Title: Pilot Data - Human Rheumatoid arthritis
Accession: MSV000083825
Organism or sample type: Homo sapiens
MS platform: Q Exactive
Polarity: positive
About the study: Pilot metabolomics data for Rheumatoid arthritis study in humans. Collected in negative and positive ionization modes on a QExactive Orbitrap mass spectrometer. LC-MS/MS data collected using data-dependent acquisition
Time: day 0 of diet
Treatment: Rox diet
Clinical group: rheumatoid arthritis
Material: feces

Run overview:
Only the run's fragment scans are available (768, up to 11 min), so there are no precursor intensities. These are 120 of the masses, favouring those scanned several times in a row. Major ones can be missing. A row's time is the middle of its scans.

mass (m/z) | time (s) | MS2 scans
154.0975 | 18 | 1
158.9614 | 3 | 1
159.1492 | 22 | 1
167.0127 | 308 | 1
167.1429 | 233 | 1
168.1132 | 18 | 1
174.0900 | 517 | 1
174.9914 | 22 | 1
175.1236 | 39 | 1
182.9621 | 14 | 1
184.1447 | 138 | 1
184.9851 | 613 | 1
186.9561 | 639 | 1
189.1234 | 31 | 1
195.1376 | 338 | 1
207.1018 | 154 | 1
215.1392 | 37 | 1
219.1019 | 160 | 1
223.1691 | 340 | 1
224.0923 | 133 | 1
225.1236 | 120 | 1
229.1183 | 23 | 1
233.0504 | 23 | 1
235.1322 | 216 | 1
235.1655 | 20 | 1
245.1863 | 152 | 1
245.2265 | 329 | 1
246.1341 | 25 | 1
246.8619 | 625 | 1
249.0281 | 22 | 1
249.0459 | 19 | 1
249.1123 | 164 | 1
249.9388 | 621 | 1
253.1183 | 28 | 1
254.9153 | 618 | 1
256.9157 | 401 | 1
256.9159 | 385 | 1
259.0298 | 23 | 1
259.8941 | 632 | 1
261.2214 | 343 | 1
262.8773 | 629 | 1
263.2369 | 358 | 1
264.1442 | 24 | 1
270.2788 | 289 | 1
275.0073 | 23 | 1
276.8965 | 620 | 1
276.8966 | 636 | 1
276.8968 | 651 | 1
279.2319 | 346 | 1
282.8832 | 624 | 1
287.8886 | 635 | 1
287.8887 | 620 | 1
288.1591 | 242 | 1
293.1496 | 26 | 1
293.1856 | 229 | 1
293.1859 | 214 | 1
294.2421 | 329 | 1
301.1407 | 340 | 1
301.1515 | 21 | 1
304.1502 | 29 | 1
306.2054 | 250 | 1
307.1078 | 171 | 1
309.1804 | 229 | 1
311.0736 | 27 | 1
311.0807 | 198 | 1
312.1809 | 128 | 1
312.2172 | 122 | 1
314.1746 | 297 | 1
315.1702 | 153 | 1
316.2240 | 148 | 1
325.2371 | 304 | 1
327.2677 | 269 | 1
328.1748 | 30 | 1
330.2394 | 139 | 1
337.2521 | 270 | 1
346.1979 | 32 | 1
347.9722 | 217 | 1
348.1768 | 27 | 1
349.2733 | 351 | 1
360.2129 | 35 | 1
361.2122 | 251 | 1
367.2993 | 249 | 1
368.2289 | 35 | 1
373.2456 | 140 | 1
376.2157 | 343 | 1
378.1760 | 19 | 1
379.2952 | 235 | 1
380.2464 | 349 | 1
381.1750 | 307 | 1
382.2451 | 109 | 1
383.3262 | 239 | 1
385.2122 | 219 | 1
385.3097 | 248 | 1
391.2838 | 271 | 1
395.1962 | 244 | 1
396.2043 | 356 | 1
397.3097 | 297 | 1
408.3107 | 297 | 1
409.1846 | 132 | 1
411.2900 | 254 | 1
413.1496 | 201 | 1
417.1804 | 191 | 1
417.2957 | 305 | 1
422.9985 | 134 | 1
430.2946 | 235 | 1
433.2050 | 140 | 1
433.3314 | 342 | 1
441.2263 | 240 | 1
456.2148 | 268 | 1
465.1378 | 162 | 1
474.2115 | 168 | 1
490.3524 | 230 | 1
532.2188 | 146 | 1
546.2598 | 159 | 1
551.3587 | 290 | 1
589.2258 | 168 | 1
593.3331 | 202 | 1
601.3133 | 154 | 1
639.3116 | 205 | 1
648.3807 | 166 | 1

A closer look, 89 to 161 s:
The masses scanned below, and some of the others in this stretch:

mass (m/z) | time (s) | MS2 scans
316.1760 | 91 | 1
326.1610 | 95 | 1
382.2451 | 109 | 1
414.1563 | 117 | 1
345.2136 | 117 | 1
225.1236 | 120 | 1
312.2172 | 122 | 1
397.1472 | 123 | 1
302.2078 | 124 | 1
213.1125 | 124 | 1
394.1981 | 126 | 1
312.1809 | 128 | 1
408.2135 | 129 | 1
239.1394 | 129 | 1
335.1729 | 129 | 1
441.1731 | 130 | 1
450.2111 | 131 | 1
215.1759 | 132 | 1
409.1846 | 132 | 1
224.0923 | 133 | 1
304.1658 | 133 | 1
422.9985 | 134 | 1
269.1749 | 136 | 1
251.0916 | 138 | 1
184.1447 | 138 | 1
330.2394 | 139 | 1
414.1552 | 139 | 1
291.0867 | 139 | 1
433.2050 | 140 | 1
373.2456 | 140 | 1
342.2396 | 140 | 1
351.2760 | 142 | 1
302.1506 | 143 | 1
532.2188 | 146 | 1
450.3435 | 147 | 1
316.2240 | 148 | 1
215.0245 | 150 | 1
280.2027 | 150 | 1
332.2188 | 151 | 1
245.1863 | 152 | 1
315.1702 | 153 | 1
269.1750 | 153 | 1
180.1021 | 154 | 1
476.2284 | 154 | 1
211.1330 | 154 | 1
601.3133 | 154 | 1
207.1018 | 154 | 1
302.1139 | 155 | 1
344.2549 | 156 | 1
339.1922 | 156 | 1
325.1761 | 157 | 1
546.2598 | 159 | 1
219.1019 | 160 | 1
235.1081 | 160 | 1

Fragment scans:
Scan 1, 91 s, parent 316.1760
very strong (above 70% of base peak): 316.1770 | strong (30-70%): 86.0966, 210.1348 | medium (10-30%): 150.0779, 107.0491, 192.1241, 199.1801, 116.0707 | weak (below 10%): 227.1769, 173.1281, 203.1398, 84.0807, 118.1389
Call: Low-mass fragments fit 150.0779 C6H8N5+, 116.0707 C5H10NO2+, 107.0491 C7H7O+, 86.0966 C5H12N+, 84.0807 C5H10N+. Possible markers: 86.0966 (leucine or isoleucine immonium).

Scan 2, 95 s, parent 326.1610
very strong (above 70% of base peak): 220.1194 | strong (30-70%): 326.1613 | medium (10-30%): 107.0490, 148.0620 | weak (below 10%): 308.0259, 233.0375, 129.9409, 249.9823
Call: Best ion formula, uncertain: C17H20N5O2+.
Ranked candidates for C17H19N5O2 [M+H]+: 43% 4-[[[9-(oxan-2-yl)purin-6-yl]amino]methyl]phenol, Oc1ccc(CNc2ncnc3c2ncn3C2CCCCO2)cc1 | 3% 2-[[[9-(oxan-2-yl)purin-6-yl]amino]methyl]phenol, Oc1ccccc1CNc1ncnc2c1ncn2C1CCCCO1 | 54% other

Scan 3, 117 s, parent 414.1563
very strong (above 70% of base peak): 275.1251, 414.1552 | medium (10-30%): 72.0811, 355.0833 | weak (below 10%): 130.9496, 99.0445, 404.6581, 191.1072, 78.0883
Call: Losses from the precursor: C3H9N to 355.0833. Low-mass fragments fit 99.0445 C5H7O2+, 72.0811 C4H10N+.

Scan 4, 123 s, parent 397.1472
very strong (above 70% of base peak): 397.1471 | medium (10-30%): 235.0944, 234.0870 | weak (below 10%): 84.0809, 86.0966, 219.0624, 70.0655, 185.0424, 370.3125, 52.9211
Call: Losses from the precursor: C6H10O5 to 235.0944. Low-mass fragments fit 86.0966 C5H12N+, 84.0809 C5H10N+, 70.0655 C4H8N+. Possible markers: 86.0966 (leucine or isoleucine immonium), 84.0809 (lysine or pipecolate immonium), 70.0655 (proline immonium).

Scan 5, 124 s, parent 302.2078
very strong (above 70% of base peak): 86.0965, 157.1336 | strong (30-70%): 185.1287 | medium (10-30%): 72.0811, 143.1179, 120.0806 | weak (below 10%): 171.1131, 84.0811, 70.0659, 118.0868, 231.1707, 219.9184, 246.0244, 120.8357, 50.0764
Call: [M+H]+ of C14H27N3O4; a weak lead is Ala-Ile-Val, CCC(C)C(NC(=O)C(C)N)C(=O)NC(C(=O)O)C(C)C or something close to it.

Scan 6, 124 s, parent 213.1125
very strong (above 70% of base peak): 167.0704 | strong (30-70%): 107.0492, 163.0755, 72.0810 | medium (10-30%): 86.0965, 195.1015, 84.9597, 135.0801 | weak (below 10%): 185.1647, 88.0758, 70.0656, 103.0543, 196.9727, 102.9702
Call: Losses from the precursor: H2O to 195.1015, C2H6O to 167.0704. Low-mass fragments fit 167.0704 C9H11O3+, 135.0801 C9H11O+, 107.0492 C7H7O+, 88.0758 C4H10NO+, 72.0810 C4H10N+.

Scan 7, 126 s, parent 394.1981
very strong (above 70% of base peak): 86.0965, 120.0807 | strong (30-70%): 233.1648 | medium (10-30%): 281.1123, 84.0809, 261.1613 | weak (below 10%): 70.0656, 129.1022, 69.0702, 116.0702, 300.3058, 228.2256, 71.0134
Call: [M+H]+ of C19H27N3O6; a weak lead is Ile-Phe-Asp, CCC(C)C(N)C(=O)NC(Cc1ccccc1)C(=O)NC(CC(=O)O)C(=O)O or something close to it. Likely class: Carboxylic acids and derivatives.

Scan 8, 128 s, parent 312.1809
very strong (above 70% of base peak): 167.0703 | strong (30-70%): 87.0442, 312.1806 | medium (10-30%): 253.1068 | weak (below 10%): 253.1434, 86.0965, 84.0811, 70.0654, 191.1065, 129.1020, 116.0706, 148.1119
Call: Losses from the precursor: C3H9N to 253.1068. Ion C16H26NO5+, likely [M]+ of C16H26NO5; structure open.

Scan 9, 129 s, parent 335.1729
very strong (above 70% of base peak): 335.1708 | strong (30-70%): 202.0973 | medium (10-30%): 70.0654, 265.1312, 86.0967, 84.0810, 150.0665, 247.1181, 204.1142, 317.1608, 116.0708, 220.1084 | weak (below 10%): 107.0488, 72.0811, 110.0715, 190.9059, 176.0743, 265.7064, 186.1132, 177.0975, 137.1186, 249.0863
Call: Low-mass fragments fit 116.0708 C5H10NO2+, 107.0488 C7H7O+, 86.0967 C5H12N+, 84.0810 C5H10N+, 70.0654 C4H8N+. Possible markers: 86.0967 (leucine or isoleucine immonium), 84.0810 (lysine or pipecolate immonium), 70.0654 (proline immonium).

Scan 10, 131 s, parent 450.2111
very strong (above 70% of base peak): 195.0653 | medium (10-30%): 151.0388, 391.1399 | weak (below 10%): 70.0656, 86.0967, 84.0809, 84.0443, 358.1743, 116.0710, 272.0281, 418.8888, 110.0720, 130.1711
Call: Ion C23H32NO8+, likely [M]+ of C23H32NO8; structure open. Likely class: Benzene and substituted derivatives.
Ranked candidates for C23H32NO8 [M]+: 20% COc1cc(C(O)C(CO)Oc2ccc(C(=O)OCC[N+](C)(C)C)cc2OC)ccc1O (in silico) | 80% other

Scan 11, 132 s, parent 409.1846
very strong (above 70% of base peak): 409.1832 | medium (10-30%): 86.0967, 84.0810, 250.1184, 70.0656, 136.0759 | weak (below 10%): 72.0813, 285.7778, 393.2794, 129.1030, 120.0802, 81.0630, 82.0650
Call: Low-mass fragments fit 136.0759 C8H10NO+, 86.0967 C5H12N+, 84.0810 C5H10N+, 72.0813 C4H10N+, 70.0656 C4H8N+. Possible markers: 136.0759 (tyrosine immonium), 86.0967 (leucine or isoleucine immonium), 84.0810 (lysine or pipecolate immonium).

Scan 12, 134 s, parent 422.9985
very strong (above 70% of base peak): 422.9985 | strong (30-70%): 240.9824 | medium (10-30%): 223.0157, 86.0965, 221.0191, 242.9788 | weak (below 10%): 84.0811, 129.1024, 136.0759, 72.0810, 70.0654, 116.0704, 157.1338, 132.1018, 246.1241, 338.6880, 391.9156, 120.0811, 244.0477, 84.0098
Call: Low-mass fragments fit 136.0759 C8H10NO+, 129.1024 C6H13N2O+, 86.0965 C5H12N+, 84.0811 C5H10N+, 72.0810 C4H10N+. Possible markers: 136.0759 (tyrosine immonium), 86.0965 (leucine or isoleucine immonium), 84.0811 (lysine or pipecolate immonium).

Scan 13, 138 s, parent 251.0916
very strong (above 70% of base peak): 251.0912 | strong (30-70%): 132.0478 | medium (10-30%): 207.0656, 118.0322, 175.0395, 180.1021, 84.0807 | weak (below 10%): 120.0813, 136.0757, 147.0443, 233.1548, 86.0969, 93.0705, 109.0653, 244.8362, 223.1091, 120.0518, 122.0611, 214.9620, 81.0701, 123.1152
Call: Low-mass fragments fit 120.0813 C8H10N+, 109.0653 C7H9O+, 86.0969 C5H12N+, 84.0807 C5H10N+, 81.0701 C6H9+. Possible markers: 120.0813 (phenylalanine immonium), 86.0969 (leucine or isoleucine immonium), 84.0807 (lysine or pipecolate immonium).

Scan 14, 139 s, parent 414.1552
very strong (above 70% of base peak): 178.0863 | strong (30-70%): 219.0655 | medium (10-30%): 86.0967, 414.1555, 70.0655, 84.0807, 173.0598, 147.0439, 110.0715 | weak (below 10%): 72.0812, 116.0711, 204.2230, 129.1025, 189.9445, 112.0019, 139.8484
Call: Low-mass fragments fit 110.0715 C5H8N3+, 86.0967 C5H12N+, 84.0807 C5H10N+, 72.0812 C4H10N+, 70.0655 C4H8N+. Possible markers: 86.0967 (leucine or isoleucine immonium).

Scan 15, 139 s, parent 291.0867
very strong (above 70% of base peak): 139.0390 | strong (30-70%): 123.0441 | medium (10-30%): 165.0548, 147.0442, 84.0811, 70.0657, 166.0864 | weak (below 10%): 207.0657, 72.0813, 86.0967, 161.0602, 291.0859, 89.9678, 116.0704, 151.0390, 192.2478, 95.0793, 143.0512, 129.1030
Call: Low-mass fragments fit 139.0390 C7H7O3+, 123.0441 C7H7O2+, 84.0811 C5H10N+, 72.0813 C4H10N+, 70.0657 C4H8N+.

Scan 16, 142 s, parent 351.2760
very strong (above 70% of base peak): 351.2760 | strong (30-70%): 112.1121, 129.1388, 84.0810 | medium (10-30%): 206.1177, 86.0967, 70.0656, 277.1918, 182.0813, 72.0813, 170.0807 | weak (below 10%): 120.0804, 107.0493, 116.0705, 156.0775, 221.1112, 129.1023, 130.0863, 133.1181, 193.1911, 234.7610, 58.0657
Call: Ion C19H35N4O2+, likely [M+H]+ of C19H34N4O2; structure open.
Ranked candidates for C19H34N4O2 [M+H]+: 45% NCCCNCCCCNCCCNC(=O)CCc1ccc(O)cc1 | 6% NCCCNCCCCNCCCNC(=O)CCc1ccccc1O | 5% NCCCNCCCCNCCCNC(=O)CCc1cccc(O)c1 | 44% other

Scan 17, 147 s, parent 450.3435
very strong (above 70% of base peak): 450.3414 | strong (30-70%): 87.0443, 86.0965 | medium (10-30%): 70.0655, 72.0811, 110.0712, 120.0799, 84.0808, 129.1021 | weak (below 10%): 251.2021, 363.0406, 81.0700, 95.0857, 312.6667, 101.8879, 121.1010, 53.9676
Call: Low-mass fragments fit 110.0712 C5H8N3+, 87.0443 C4H7O2+, 86.0965 C5H12N+, 72.0811 C4H10N+, 70.0655 C4H8N+. Possible markers: 110.0712 (histidine immonium), 86.0965 (leucine or isoleucine immonium), 70.0655 (proline immonium). Ranked ion formulas (unconfirmed): C24H44N5O3+ 0.62; C23H48NO7+ 0.10. The first would be C24H43N5O3 as [M+H]+.

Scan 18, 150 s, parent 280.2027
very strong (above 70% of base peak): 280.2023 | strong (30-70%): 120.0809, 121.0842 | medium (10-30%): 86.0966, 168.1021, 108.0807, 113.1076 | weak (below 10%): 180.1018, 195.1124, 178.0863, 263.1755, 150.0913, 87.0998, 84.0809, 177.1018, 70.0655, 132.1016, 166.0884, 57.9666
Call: Losses from the precursor: NH3 to 263.1755. Low-mass fragments fit 168.1021 C9H14NO2+, 120.0809 C8H10N+, 113.1076 C6H13N2+, 108.0807 C7H10N+, 86.0966 C5H12N+. Possible markers: 120.0809 (phenylalanine immonium), 86.0966 (leucine or isoleucine immonium). Ranked ion formulas (unconfirmed): C15H26N3O2+ 0.62.

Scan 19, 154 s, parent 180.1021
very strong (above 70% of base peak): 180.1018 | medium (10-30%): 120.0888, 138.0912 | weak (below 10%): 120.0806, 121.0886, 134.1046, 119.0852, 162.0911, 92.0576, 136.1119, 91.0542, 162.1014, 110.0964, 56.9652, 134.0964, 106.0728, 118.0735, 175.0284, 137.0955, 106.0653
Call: Losses from the precursor: H2O to 162.0911, C2H2O to 138.0912, CO2 to 136.1119, C2H4O2 to 120.0806. Ion C10H14NO2+, likely [M+H]+ of C10H13NO2; structure open.

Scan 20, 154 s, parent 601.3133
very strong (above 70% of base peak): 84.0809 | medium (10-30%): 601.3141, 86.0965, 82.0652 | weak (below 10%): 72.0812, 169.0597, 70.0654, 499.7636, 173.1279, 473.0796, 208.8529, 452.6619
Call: Low-mass fragments fit 86.0965 C5H12N+, 84.0809 C5H10N+, 82.0652 C5H8N+, 72.0812 C4H10N+, 70.0654 C4H8N+. Possible markers: 84.0809 (lysine or pipecolate immonium).

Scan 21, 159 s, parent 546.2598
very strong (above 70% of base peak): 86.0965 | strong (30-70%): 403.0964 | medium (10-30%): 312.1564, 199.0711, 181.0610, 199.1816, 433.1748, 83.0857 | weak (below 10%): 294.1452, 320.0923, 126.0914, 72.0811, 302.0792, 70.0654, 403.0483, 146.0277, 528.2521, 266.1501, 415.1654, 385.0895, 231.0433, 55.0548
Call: Best ion formula, uncertain: C23H40N5O8S+. This spectrum alone may not be enough to confirm it.

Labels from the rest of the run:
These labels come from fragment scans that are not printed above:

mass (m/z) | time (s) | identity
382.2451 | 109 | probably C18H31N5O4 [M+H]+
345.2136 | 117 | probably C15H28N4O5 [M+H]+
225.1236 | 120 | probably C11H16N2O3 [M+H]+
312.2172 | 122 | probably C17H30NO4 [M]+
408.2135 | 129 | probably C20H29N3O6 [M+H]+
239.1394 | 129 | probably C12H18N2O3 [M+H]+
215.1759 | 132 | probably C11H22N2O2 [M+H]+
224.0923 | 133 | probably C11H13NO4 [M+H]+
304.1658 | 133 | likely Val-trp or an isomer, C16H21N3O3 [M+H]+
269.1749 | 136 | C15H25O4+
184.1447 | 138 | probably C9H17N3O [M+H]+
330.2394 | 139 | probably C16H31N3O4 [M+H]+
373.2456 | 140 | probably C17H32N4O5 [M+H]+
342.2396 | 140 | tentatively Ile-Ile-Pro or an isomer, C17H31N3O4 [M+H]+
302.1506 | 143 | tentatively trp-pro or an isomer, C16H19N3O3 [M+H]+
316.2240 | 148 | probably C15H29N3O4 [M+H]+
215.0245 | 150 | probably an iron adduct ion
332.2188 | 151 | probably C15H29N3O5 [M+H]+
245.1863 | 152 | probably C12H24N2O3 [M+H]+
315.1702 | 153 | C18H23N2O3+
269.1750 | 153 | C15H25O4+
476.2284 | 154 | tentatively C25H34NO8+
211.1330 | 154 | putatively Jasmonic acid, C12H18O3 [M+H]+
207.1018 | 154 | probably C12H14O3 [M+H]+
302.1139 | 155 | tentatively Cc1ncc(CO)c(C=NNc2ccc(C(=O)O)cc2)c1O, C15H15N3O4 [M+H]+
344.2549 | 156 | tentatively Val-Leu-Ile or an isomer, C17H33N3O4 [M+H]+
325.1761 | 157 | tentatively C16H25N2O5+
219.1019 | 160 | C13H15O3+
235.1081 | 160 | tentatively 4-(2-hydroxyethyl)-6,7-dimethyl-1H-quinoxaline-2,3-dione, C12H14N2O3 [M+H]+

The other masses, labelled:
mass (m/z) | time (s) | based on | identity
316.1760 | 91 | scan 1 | unknown
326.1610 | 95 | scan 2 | tentatively C17H20N5O2+
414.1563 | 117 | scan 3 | unknown
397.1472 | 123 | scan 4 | unknown
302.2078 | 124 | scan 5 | tentatively Ala-Ile-Val or an isomer, C14H27N3O4 [M+H]+
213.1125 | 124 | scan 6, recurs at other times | unknown (perhaps background, or a peak's tail)
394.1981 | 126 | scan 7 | tentatively Ile-Phe-Asp or an isomer, C19H27N3O6 [M+H]+
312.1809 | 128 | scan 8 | probably C16H26NO5 [M]+
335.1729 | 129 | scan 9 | unknown
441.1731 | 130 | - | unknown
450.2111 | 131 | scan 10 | probably C23H32NO8 [M]+
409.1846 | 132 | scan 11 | unknown
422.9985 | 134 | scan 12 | unknown
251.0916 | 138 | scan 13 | unknown
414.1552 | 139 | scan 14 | unknown
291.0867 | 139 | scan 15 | unknown
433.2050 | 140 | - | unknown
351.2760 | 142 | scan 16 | probably C19H34N4O2 [M+H]+
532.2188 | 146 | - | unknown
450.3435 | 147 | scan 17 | unknown
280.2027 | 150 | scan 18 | unknown
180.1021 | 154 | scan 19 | probably C10H13NO2 [M+H]+
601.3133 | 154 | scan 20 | unknown
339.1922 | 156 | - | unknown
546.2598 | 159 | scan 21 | tentatively C23H40N5O8S+